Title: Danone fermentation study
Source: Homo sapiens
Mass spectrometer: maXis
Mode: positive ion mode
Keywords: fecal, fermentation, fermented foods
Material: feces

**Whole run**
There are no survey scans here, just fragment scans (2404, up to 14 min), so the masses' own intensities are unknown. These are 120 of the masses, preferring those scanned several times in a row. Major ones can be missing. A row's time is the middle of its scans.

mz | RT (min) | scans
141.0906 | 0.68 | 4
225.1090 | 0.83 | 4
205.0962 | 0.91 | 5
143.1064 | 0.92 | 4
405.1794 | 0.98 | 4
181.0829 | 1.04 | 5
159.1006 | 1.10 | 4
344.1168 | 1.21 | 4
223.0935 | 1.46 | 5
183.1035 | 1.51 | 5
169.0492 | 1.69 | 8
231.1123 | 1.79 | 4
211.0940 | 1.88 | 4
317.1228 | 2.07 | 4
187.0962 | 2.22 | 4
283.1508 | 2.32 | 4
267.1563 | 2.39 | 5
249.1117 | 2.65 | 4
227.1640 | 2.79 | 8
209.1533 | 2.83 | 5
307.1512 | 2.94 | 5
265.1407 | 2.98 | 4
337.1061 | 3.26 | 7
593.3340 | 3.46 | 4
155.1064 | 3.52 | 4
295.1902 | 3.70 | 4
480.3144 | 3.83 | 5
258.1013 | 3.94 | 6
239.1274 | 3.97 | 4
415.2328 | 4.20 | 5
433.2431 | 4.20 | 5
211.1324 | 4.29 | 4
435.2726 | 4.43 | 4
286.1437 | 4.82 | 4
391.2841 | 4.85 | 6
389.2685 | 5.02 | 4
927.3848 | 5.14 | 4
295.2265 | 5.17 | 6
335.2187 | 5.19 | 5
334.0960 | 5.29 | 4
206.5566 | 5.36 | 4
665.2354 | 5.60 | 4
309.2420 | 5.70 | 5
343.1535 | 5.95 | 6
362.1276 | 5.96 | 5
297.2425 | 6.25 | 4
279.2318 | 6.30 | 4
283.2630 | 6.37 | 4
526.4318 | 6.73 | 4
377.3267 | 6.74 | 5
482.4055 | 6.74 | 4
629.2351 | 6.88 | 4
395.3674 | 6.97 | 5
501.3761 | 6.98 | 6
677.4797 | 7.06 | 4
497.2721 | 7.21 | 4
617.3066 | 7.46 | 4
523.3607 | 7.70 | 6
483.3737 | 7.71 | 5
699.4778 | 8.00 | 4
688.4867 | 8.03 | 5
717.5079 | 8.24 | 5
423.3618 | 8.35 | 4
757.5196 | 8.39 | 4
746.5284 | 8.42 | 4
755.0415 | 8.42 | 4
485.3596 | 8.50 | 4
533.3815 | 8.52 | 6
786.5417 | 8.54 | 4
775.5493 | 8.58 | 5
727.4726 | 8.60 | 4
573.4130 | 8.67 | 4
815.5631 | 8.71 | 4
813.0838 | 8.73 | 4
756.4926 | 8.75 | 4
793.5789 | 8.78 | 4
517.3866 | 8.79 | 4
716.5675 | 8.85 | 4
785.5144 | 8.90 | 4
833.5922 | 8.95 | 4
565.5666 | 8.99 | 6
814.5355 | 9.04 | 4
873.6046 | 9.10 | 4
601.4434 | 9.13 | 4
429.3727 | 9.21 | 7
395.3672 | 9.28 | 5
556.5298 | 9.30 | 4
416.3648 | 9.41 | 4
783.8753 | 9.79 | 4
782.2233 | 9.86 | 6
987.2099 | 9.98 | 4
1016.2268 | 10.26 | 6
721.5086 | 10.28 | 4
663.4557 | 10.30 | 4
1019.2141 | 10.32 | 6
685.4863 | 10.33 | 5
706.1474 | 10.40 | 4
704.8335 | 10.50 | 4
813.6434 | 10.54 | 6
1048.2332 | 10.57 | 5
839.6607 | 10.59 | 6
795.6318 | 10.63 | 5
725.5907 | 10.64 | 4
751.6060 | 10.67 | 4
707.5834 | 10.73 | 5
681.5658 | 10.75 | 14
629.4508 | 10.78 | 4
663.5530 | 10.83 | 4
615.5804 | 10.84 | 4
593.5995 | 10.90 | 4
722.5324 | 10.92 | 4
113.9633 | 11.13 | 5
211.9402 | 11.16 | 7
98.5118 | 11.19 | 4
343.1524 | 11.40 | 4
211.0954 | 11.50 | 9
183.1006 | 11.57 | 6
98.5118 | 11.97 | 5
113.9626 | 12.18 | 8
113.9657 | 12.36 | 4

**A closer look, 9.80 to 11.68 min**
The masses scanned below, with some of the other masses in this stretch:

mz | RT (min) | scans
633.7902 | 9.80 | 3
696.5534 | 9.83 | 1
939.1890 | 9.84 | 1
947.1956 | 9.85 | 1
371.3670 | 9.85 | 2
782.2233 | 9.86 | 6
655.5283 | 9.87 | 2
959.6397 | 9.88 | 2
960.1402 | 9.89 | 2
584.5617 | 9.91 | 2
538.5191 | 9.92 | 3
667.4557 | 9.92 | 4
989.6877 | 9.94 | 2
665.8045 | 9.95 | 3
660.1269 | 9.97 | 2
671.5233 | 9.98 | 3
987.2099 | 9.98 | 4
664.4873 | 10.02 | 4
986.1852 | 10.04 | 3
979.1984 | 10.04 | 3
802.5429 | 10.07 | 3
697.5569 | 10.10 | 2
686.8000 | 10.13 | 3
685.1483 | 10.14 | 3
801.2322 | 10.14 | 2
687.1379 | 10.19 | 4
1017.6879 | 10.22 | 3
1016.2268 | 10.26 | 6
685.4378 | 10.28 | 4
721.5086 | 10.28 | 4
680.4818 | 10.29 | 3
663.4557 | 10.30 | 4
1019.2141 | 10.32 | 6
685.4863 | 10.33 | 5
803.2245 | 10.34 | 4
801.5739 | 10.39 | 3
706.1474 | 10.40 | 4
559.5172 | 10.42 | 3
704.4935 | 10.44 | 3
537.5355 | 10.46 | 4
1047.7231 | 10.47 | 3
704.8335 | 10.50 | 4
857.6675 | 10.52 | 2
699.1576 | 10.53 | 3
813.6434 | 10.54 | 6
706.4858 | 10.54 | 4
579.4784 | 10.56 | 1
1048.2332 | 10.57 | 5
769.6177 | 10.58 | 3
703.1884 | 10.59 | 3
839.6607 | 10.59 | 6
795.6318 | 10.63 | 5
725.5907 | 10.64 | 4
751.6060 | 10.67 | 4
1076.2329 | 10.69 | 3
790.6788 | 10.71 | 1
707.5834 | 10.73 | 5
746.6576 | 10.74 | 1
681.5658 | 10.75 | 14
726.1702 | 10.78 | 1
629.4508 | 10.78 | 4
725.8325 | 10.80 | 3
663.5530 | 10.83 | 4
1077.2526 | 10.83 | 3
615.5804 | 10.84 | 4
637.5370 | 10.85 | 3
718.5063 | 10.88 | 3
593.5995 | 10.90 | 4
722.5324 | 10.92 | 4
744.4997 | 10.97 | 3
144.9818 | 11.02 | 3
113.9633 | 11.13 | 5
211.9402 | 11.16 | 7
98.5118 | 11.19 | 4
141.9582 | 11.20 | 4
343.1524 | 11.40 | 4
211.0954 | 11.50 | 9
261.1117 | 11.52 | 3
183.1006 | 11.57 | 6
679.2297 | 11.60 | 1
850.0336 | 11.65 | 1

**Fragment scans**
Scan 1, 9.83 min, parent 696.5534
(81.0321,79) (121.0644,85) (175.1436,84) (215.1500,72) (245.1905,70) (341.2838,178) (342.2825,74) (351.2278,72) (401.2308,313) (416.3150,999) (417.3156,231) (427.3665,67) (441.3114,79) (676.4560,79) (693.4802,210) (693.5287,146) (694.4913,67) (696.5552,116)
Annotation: Ion formula probably C44H74NO5+.
Annotated peaks: m/z 696.5552 C44H74NO5+ precursor | m/z 416.3150 C26H42NO3+ | m/z 401.2308 C24H33O5+ | m/z 341.2838 C24H37O+ | m/z 245.1905 C17H25O+ | m/z 121.0644 C8H9O+

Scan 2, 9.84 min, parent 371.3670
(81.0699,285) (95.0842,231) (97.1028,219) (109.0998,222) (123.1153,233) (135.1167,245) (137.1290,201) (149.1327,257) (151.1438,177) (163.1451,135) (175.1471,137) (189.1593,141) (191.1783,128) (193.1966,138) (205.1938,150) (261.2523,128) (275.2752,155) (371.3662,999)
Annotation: The ion is C27H47+. A better scan would help confirm this.

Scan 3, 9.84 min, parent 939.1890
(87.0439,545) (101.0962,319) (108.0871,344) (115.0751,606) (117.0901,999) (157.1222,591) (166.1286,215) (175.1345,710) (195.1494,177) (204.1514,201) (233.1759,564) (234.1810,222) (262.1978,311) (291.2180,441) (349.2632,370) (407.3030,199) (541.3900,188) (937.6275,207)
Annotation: Small ions: 157.1222 C9H17O2+, 101.0962 C6H13O+, 87.0439 C4H7O2+.

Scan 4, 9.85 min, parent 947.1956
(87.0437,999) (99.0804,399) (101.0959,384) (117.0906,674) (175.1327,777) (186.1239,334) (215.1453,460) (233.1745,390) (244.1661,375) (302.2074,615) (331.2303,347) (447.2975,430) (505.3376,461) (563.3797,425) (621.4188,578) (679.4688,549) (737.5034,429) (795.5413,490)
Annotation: Small ions: 101.0959 C6H13O+, 99.0804 C6H11O+, 87.0437 C4H7O2+.

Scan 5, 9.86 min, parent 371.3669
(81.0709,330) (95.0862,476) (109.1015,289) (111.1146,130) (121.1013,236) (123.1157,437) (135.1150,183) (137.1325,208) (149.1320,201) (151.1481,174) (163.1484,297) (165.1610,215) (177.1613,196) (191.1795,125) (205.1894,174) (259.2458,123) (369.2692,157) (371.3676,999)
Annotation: The ion is C27H47+. A better scan would help confirm this.

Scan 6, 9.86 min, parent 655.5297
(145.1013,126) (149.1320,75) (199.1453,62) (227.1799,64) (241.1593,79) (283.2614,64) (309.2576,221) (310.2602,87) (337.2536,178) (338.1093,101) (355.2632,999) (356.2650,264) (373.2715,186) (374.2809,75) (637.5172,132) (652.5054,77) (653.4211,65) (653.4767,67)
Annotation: [M+H]+ of C42H70O5; probably CCCCCC=CCC=CCCCCCCCC(=O)OC1CCC2(C)C(CCC3C2CC(O)C2(C)C(C(C)CCC(=O)O)CCC32)C1 or a near isomer.
Annotated peaks: m/z 637.5172 C42H69O4+ | m/z 373.2715 C24H37O3+ | m/z 355.2632 C24H35O2+ | m/z 337.2536 C24H33O+ | m/z 309.2576 C23H33+ | m/z 283.2614 C18H35O2+ | m/z 241.1593 C17H21O+ | m/z 227.1799 C17H23+ | m/z 149.1320 C11H17+ | m/z 145.1013 C11H13+

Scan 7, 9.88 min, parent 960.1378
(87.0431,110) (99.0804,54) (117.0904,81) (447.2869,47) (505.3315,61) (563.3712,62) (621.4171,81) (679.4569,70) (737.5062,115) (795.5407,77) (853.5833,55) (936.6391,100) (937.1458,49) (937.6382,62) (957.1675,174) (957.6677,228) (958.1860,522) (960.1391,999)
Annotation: Small ions: 99.0804 C6H11O+, 87.0431 C4H7O2+.

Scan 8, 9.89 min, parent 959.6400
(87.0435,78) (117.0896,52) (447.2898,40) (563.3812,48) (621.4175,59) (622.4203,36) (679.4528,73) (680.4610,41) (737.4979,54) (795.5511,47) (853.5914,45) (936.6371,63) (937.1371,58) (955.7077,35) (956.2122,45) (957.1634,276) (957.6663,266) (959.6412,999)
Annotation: Small ions: 87.0435 C4H7O2+.

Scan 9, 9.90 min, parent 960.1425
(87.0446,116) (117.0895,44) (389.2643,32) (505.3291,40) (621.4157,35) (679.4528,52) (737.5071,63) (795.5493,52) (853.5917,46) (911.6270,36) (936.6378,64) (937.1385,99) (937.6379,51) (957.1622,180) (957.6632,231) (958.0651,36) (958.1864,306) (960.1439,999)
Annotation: Small ions: 87.0446 C4H7O2+.

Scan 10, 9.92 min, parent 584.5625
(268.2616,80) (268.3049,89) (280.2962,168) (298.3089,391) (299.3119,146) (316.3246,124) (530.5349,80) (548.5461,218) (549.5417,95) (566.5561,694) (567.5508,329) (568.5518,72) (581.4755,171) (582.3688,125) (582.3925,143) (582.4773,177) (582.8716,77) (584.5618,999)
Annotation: The ion is C36H74NO4+. A better scan would help confirm this.

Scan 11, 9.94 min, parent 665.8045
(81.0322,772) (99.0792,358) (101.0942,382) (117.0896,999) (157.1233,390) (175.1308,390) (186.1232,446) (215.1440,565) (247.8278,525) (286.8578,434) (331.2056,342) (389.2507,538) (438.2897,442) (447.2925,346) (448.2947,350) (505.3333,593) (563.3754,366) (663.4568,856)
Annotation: Reads as inorganic or metal-containing ion. A better scan would help confirm this.

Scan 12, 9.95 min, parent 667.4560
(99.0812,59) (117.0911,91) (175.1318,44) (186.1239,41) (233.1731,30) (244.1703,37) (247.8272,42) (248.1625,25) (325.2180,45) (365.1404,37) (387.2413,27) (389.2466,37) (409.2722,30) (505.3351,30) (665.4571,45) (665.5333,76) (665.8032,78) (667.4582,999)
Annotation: Small ions: 117.0911 C6H13O2+.

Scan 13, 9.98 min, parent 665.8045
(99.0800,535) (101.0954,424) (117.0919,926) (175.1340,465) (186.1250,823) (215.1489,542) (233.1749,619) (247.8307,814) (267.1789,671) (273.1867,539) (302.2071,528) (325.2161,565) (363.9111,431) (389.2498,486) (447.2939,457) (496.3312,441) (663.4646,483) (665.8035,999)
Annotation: Reads as inorganic or metal-containing ion. A better scan would help confirm this.

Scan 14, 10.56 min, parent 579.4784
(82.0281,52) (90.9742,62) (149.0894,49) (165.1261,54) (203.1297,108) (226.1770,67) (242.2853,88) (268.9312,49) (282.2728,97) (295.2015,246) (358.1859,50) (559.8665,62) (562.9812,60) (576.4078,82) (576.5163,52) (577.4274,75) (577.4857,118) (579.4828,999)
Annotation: Small ions: 82.0281 C4H4NO+.

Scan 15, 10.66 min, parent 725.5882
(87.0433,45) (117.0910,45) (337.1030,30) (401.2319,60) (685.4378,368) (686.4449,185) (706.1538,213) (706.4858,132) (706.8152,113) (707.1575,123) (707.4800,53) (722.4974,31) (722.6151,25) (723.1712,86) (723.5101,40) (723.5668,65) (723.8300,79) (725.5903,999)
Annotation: Small ions: 117.0910 C6H13O2+, 87.0433 C4H7O2+.

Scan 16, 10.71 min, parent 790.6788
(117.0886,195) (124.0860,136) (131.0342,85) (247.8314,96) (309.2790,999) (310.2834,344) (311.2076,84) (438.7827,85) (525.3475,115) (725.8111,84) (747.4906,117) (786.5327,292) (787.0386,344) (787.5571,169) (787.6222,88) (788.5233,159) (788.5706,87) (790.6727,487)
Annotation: Small ions: 124.0860 C6H10N3+.

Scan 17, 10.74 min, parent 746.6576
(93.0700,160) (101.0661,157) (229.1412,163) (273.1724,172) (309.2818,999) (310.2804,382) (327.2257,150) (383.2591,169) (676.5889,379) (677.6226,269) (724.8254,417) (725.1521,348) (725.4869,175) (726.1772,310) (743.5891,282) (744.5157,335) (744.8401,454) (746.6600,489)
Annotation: Small ions: 93.0700 C7H9+.

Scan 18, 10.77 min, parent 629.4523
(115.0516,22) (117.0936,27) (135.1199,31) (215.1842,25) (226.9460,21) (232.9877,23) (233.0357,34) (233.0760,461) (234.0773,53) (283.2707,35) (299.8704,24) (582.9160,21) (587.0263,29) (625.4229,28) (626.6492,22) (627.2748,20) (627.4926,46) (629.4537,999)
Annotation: Ion formula probably C37H61N2O6+. A better scan would help confirm this.
Annotated peaks: m/z 629.4537 C37H61N2O6+ precursor | m/z 233.0760 C8H13N2O6+

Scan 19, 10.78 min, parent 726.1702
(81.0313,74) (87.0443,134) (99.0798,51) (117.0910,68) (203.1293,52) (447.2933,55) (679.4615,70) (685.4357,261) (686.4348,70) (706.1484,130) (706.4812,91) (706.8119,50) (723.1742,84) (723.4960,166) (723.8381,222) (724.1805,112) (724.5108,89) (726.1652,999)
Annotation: Small ions: 117.0910 C6H13O2+, 87.0443 C4H7O2+.

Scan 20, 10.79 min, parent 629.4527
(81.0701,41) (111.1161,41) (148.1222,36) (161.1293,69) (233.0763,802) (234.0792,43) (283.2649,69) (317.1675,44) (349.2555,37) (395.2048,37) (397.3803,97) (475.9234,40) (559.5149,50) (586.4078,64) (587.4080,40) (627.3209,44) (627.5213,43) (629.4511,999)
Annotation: Ion formula probably C37H61N2O6+. A better scan would help confirm this.
Annotated peaks: m/z 629.4511 C37H61N2O6+ precursor | m/z 586.4078 C35H56NO6+ | m/z 397.3803 C29H49+ | m/z 233.0763 C8H13N2O6+ | m/z 111.1161 C8H15+ | m/z 81.0701 C6H9+

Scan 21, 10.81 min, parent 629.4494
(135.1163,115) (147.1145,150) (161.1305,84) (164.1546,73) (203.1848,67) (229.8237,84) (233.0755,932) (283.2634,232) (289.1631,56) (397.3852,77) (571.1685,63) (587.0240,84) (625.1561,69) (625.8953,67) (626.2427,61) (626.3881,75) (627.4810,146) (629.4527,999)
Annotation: Ion formula probably C37H61N2O6+. A better scan would help confirm this.
Annotated peaks: m/z 629.4527 C37H61N2O6+ precursor | m/z 289.1631 C14H25O6+ | m/z 283.2634 C18H35O2+ | m/z 233.0755 C8H13N2O6+ | m/z 135.1163 C10H15+

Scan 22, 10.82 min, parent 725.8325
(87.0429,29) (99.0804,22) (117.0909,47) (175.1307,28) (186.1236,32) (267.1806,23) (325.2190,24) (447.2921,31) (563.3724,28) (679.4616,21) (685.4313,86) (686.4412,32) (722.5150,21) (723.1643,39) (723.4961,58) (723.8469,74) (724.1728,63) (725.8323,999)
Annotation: Small ions: 117.0909 C6H13O2+, 99.0804 C6H11O+, 87.0429 C4H7O2+.

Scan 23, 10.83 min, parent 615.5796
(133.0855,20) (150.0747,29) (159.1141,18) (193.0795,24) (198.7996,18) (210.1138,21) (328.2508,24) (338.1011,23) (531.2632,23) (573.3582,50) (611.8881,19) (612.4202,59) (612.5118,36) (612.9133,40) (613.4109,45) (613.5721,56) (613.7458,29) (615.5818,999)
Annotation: Ion formula probably C38H76N2NaO2+. This ion alone may not settle the call.

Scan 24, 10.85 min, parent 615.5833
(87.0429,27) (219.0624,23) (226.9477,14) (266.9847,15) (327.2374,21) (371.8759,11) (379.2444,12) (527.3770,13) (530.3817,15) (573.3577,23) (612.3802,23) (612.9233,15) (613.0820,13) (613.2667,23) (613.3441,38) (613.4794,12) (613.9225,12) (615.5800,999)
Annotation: Ion formula probably C38H76N2NaO2+. This ion alone may not settle the call.

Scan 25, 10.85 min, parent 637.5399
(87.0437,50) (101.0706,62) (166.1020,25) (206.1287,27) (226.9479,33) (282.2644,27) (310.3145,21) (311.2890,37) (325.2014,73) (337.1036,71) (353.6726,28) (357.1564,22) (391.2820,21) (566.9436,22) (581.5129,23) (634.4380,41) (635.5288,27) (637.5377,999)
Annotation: Reads as inorganic or metal-containing ion. A better scan would help confirm this.

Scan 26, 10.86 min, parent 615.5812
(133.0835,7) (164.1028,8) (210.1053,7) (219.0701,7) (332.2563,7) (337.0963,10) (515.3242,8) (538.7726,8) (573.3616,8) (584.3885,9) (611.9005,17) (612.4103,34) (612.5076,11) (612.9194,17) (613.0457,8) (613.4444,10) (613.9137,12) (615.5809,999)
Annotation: Ion formula probably C38H76N2NaO2+. This ion alone may not settle the call.

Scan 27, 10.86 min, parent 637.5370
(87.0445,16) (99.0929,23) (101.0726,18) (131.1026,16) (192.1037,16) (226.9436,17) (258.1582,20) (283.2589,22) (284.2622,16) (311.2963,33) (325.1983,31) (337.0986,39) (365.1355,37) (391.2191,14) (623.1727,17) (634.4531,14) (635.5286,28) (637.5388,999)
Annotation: Reads as inorganic or metal-containing ion. A better scan would help confirm this.

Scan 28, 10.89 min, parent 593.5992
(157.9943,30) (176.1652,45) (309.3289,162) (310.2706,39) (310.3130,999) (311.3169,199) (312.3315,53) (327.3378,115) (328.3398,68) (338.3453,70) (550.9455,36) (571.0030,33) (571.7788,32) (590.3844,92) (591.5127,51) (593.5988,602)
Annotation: The ion is C38H77N2O2+. A better scan would help confirm this.

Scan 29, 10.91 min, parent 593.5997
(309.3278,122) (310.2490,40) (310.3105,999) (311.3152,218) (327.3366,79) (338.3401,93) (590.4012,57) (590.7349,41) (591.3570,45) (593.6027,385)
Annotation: [M+H]+ of C38H76N2O2; a weak lead is CCCCCCCCCCCCCCCCCC(=O)NCCNC(=O)CCCCCCCCCCCCCCCCC or something close to it. A better scan would help confirm this.
Annotated peaks: m/z 593.6027 C38H77N2O2+ precursor | m/z 338.3401 C22H44NO+ | m/z 327.3366 C20H43N2O+ | m/z 310.3105 C20H40NO+

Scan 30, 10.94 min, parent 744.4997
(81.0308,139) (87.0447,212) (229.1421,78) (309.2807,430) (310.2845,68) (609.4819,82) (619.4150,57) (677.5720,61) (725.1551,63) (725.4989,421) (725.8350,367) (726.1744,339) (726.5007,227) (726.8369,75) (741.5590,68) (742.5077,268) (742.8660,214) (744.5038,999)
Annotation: Small ions: 87.0447 C4H7O2+.

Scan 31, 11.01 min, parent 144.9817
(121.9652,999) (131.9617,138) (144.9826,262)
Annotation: Reads as inorganic or metal-containing ion.

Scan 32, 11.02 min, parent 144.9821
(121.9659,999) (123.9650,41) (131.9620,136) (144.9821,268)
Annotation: Reads as inorganic or metal-containing ion.

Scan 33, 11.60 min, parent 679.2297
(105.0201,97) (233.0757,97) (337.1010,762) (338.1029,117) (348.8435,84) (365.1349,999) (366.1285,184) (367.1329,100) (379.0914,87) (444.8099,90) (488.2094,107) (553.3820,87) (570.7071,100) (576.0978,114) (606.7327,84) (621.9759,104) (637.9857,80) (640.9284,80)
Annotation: Ranked ion formulas (unconfirmed): C26H39N4O17+, score 0.11.

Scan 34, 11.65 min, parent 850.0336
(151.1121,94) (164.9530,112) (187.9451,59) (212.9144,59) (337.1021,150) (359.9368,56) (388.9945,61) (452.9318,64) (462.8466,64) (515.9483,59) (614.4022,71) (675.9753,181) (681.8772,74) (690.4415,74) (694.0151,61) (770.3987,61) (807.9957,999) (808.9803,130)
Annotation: Small ions: 151.1121 C10H15O+.

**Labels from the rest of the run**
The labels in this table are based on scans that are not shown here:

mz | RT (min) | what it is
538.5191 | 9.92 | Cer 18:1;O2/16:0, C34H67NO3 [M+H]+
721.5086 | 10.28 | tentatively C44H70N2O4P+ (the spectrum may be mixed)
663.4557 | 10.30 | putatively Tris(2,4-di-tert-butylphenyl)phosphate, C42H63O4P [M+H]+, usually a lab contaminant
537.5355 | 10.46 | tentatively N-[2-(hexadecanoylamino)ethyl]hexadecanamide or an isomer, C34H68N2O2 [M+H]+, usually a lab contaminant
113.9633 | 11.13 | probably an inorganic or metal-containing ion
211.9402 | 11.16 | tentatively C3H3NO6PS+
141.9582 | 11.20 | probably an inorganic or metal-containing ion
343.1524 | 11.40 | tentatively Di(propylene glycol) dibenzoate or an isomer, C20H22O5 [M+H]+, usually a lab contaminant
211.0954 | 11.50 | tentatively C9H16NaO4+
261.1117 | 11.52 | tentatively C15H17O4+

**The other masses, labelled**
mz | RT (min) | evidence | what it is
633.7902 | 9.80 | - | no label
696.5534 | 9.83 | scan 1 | tentatively C44H74NO5+
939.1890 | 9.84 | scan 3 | no label
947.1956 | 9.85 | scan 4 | no label
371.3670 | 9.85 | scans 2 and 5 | probably C27H47+
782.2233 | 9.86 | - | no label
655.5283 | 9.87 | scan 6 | likely CCCCCC=CCC=CCCCCCCCC(=O)OC1CCC2(C)C(CCC3C2CC(O)C2(C)C(C(C)CCC(=O)O)CCC32)C1 or an isomer, C42H70O5 [M+H]+
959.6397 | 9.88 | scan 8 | no label
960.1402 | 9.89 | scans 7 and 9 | no label
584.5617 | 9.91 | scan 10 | probably C36H74NO4+
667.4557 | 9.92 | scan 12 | no label
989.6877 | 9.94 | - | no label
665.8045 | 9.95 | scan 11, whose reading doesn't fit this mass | no label
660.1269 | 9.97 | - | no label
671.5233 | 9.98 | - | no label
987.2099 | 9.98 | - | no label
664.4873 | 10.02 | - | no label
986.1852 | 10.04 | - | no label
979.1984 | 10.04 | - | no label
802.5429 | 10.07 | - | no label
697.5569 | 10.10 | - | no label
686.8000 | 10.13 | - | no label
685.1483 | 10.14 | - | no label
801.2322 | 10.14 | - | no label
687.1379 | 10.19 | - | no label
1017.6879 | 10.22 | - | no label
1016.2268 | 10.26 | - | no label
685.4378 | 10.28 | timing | probably [M+Na]+ of the molecule that gives 663.4557 (putatively Tris(2,4-di-tert-butylphenyl)phosphate), usually a lab contaminant
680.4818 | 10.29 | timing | probably [M+NH4]+ of the molecule that gives 663.4557 (putatively Tris(2,4-di-tert-butylphenyl)phosphate), usually a lab contaminant
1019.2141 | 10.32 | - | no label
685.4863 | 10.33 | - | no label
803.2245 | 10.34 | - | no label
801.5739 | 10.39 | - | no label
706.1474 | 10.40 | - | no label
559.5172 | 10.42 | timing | probably [M+Na]+ of the molecule that gives 537.5355 (tentatively N-[2-(hexadecanoylamino)ethyl]hexadecanamide or an isomer), usually a lab contaminant
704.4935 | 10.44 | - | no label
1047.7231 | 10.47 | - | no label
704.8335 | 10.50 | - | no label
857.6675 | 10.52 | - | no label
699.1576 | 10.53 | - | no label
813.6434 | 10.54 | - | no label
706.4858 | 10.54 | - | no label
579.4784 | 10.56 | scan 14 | no label
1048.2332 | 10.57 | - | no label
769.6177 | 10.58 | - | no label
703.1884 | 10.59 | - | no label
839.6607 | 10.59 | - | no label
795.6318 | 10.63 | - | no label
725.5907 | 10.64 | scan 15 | no label
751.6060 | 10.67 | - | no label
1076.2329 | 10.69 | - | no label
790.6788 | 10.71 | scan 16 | no label
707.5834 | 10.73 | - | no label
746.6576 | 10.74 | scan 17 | no label
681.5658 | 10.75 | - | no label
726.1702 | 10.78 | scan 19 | no label
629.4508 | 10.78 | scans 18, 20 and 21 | tentatively C37H61N2O6+
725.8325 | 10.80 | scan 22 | no label
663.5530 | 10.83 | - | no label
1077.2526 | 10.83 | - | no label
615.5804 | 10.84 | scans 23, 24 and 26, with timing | probably [M+Na]+ of the molecule that gives 593.5995 (C38H76N2O2), usually a lab contaminant
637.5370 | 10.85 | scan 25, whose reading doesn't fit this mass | no label
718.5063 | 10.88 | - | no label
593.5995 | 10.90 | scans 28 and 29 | tentatively CCCCCCCCCCCCCCCCCC(=O)NCCNC(=O)CCCCCCCCCCCCCCCCC or an isomer, C38H76N2O2 [M+H]+, usually a lab contaminant
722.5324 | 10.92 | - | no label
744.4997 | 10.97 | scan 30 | no label
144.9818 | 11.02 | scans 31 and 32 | probably an inorganic or metal-containing ion
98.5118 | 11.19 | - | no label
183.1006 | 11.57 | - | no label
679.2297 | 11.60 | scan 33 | no label
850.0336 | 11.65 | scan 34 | no label

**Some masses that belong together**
- At 10.30 min, 3 masses probably come from one molecule, putatively Tris(2,4-di-tert-butylphenyl)phosphate (C42H63O4P), usually a lab contaminant: 663.4557 [M+H]+, 685.4378 [M+Na]+ and 680.4818 [M+NH4]+.
- At 10.46 min, 2 masses probably come from one molecule, tentatively N-[2-(hexadecanoylamino)ethyl]hexadecanamide or an isomer (C34H68N2O2), usually a lab contaminant: 537.5355 [M+H]+ and 559.5172 [M+Na]+.
- At 10.90 min, 2 masses probably come from one molecule, tentatively CCCCCCCCCCCCCCCCCC(=O)NCCNC(=O)CCCCCCCCCCCCCCCCC or an isomer (C38H76N2O2), usually a lab contaminant: 593.5995 [M+H]+ and 615.5804 [M+Na]+.